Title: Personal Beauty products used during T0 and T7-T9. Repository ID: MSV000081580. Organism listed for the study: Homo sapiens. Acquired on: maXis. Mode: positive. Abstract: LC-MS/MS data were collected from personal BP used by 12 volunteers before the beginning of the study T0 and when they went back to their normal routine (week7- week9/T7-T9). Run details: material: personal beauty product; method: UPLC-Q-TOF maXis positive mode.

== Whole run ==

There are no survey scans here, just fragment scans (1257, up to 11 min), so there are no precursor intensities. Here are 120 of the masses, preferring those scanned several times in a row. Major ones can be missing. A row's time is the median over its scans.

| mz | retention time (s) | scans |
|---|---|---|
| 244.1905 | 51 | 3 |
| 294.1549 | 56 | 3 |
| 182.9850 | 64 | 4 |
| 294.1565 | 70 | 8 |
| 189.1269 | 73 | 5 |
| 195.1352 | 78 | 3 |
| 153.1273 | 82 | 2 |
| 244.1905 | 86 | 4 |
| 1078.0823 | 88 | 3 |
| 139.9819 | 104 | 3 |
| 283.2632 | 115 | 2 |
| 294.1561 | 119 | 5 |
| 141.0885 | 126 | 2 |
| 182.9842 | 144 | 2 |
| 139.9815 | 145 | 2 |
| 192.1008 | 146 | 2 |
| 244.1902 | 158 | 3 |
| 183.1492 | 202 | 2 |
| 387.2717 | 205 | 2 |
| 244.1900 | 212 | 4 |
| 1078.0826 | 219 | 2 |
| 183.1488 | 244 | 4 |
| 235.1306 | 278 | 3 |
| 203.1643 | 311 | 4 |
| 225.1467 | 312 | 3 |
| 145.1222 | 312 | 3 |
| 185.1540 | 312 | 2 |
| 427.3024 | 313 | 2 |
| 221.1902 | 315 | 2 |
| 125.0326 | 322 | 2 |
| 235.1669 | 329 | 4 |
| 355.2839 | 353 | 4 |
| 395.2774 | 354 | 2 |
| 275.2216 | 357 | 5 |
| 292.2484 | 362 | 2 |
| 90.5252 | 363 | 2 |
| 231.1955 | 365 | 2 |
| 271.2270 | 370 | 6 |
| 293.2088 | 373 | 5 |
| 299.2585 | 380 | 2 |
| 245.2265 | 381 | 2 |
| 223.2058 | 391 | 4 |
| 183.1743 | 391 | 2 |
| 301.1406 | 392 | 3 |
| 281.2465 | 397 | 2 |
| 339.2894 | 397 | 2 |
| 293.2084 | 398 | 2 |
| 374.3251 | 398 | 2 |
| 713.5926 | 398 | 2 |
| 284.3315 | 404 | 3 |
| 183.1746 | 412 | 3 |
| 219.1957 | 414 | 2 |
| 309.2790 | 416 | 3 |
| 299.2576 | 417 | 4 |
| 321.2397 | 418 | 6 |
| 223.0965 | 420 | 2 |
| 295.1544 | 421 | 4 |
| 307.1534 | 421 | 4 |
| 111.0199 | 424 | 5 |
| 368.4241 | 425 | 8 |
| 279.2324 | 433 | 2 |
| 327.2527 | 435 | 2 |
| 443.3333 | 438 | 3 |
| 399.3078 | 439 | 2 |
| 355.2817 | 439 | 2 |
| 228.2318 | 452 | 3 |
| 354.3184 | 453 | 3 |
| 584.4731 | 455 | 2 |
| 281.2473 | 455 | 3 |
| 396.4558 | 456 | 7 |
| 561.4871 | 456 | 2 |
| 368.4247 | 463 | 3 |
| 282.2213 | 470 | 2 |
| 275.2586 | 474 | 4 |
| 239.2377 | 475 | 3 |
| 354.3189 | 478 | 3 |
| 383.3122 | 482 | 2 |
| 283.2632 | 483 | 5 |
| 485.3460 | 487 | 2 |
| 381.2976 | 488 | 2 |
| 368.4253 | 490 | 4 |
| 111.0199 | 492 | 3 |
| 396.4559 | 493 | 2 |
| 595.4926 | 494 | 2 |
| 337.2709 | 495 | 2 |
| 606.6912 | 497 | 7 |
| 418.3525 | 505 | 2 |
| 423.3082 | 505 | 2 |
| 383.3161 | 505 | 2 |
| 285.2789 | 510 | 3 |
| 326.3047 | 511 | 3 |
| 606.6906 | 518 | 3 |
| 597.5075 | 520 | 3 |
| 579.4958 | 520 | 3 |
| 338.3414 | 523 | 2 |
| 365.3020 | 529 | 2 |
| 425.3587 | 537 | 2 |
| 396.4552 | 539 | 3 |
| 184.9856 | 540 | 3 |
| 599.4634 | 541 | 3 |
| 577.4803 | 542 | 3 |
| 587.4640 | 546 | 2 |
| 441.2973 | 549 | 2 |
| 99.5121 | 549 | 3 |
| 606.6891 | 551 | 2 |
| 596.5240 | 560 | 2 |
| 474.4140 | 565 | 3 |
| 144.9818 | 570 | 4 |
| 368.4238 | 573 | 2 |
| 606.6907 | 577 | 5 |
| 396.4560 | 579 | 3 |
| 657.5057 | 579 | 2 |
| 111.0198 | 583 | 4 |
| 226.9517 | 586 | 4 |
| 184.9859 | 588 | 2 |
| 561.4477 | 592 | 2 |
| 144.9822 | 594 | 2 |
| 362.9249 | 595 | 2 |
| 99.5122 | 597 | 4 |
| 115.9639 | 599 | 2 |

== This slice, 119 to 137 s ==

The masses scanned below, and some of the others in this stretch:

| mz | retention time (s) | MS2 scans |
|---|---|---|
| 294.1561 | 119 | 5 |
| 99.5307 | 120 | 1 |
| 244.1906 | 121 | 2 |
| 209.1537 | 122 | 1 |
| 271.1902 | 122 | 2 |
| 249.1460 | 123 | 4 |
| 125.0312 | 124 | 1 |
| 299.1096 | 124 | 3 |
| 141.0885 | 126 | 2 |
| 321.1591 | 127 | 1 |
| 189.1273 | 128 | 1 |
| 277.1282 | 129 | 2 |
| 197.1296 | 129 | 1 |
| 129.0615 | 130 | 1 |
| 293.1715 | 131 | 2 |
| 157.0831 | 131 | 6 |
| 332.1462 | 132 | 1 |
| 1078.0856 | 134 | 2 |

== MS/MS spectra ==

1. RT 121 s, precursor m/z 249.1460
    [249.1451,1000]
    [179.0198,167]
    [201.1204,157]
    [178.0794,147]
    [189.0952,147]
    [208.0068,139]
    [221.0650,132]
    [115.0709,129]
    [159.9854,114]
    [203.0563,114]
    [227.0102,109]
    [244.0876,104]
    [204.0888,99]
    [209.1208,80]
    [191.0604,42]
Composition C13H22NaO3+; not identified further. Another ion of the same compound would help confirm this. Much of the strong signal is not assigned to this ion.

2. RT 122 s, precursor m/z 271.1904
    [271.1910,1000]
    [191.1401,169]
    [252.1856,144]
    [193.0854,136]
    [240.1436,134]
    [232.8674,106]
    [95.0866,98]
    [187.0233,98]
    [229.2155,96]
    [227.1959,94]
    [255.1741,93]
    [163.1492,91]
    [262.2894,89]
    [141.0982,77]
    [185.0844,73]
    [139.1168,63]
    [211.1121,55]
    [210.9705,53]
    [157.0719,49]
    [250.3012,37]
Ion formula probably C15H27O4+.

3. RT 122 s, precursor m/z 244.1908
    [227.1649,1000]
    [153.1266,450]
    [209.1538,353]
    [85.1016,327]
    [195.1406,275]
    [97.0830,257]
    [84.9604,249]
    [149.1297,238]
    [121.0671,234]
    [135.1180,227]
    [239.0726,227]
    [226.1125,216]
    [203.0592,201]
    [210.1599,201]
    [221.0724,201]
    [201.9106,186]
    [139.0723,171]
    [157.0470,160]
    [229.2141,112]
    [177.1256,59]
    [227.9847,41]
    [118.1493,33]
Composition C13H26NO3+; not identified further.

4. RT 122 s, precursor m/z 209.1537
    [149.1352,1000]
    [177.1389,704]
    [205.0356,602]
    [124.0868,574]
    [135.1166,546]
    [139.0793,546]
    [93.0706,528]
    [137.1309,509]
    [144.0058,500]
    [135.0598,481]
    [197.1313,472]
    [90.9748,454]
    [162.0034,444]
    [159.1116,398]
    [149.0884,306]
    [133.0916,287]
Composition C13H21O2+; not identified further. A better scan would help confirm this. Much of the strong signal is not assigned to this ion.

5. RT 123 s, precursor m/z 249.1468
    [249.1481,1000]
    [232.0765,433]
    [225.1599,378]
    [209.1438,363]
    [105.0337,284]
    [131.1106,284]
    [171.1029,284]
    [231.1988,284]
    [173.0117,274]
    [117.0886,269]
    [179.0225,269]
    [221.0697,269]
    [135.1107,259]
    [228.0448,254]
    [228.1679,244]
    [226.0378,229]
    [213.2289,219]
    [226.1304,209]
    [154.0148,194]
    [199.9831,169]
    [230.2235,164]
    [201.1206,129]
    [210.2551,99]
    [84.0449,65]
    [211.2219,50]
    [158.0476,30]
Composition C13H22NaO3+; not identified further. Another ion of the same compound would help confirm this. Much of the strong signal is not assigned to this ion.

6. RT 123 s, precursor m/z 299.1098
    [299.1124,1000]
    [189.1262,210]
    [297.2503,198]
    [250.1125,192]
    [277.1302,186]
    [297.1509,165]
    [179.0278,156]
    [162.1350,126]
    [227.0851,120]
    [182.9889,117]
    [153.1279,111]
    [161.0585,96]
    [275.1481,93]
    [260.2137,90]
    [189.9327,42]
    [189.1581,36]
Composition C12H20NaO7+; not identified further. Another ion of the same compound would help confirm this.

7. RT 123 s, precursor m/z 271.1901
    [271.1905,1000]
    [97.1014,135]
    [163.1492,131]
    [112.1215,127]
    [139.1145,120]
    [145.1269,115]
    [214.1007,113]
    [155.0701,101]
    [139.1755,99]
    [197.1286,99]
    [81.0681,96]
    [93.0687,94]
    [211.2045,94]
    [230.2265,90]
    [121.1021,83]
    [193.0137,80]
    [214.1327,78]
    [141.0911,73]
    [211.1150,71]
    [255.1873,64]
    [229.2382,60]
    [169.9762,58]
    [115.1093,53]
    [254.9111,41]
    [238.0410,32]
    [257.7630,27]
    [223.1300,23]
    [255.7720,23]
Ion formula probably C15H27O4+.

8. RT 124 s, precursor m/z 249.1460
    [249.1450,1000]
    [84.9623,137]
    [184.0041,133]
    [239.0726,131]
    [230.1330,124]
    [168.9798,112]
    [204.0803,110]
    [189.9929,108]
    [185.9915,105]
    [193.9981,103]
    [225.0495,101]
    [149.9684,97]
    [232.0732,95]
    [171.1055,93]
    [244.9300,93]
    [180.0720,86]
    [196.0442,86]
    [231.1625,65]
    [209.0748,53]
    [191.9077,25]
Composition C13H22NaO3+; not identified further. Another ion of the same compound would help confirm this. Much of the strong signal is not assigned to this ion.

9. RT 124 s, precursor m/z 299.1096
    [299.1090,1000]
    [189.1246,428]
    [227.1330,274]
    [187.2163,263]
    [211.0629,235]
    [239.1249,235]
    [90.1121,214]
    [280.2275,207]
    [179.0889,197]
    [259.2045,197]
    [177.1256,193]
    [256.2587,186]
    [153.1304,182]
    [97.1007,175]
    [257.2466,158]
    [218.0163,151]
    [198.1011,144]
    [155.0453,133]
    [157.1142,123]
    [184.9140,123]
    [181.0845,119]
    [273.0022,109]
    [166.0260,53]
Composition C12H20NaO7+; not identified further. Another ion of the same compound would help confirm this.

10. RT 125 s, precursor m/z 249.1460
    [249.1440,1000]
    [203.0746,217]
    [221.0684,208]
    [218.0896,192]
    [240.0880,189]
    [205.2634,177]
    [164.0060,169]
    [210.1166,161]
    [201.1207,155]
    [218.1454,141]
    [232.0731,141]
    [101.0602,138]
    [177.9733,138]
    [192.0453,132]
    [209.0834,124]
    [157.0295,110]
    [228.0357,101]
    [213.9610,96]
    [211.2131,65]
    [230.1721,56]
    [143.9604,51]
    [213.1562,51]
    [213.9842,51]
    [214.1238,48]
Composition C13H22NaO3+; not identified further. Another ion of the same compound would help confirm this. Much of the strong signal is not assigned to this ion.

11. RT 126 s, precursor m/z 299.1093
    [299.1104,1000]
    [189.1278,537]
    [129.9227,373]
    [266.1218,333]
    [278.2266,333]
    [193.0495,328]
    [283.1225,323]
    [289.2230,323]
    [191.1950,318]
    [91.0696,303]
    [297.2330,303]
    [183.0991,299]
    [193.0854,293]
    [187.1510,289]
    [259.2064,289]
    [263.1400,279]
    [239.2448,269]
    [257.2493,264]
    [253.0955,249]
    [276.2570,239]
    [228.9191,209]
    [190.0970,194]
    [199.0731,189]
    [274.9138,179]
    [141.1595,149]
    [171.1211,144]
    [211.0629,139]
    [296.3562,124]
Ion formula probably C12H20NaO7+. Another ion of the same compound would help confirm this. Much of the strong signal is not assigned to this ion.

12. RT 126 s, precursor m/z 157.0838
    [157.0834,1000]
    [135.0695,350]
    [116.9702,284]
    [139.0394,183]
Ion formula probably C6H14NaO3+. Another ion of the same compound would help confirm this.

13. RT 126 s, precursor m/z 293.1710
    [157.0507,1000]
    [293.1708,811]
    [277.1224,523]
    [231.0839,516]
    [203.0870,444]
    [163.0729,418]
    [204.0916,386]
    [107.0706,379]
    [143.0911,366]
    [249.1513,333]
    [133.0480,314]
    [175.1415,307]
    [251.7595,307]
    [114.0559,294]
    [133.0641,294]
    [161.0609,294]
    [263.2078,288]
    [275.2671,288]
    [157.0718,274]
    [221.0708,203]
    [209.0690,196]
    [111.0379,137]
Ion formula probably C15H26NaO4+. Another ion of the same compound would help confirm this. Much of the strong signal is not assigned to this ion.

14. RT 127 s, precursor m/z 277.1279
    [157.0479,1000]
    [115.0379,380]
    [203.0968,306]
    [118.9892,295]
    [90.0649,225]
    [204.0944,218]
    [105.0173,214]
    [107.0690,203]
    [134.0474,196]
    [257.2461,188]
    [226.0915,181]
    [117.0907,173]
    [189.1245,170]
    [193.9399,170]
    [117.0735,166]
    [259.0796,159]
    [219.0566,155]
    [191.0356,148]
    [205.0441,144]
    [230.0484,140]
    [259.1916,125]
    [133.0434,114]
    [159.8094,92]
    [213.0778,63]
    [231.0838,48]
Ion formula probably C12H21O7+. Much of the strong signal is not assigned to this ion.

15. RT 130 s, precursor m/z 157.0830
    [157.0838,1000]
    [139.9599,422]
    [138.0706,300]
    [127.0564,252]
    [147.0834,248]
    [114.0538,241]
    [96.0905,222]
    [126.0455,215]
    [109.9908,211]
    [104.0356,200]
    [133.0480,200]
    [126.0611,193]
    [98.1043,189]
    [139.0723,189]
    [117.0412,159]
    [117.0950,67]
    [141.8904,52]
Ion formula probably C6H14NaO3+. Another ion of the same compound would help confirm this. Much of the strong signal is not assigned to this ion.

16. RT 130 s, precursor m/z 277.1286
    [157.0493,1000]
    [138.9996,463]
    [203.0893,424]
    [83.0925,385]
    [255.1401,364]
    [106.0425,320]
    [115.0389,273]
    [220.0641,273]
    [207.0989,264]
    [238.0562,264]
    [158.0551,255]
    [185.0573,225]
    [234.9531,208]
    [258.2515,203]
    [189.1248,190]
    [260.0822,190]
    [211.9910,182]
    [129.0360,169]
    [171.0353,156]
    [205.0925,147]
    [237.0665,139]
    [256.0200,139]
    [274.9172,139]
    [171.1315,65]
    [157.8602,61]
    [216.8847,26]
Tentatively Triethyl citrate, CCOC(=O)CC(O)(CC(=O)OCC)C(=O)OCC (C12H20O7, [M+H]+). Much of the strong signal is not assigned to this ion.

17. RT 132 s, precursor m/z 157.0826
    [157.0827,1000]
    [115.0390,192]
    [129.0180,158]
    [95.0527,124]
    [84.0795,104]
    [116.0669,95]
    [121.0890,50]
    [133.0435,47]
By mass alone: 84.0795 C5H10N+.

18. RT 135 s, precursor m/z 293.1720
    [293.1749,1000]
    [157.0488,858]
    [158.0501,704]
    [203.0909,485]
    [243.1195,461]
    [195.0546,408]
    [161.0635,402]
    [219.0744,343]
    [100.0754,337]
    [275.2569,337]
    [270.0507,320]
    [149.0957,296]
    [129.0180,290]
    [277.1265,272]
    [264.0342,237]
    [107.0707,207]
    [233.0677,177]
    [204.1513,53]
Ion formula probably C15H26NaO4+. Another ion of the same compound would help confirm this. Much of the strong signal is not assigned to this ion.

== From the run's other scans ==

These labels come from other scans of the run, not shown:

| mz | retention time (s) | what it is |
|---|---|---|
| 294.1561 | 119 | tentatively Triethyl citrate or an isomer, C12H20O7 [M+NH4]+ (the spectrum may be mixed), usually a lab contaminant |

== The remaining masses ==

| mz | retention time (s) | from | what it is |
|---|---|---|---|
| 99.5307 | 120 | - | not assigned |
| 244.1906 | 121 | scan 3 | probably C13H26NO3+ |
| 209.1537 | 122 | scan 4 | probably C13H21O2+ (the spectrum may be mixed) |
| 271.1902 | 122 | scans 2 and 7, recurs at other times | tentatively C15H27O4+ (perhaps background, or a peak's tail) |
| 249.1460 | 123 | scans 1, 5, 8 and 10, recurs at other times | probably C13H22NaO3+ (the spectrum may be mixed) (perhaps background, or a peak's tail) |
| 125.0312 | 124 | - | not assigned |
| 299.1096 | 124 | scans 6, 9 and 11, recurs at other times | probably C12H20NaO7+ (perhaps background, or a peak's tail) |
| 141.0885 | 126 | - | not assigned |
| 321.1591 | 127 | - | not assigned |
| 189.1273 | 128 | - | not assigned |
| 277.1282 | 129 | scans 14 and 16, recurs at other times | tentatively Triethyl citrate, C12H20O7 [M+H]+ (the spectrum may be mixed), usually a lab contaminant (perhaps background, or a peak's tail) |
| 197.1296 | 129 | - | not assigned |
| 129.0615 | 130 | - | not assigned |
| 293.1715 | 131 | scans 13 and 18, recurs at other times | tentatively C15H26NaO4+ (the spectrum may be mixed) (perhaps background, or a peak's tail) |
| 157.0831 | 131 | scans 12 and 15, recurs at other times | tentatively C6H14NaO3+ (perhaps background, or a peak's tail) |
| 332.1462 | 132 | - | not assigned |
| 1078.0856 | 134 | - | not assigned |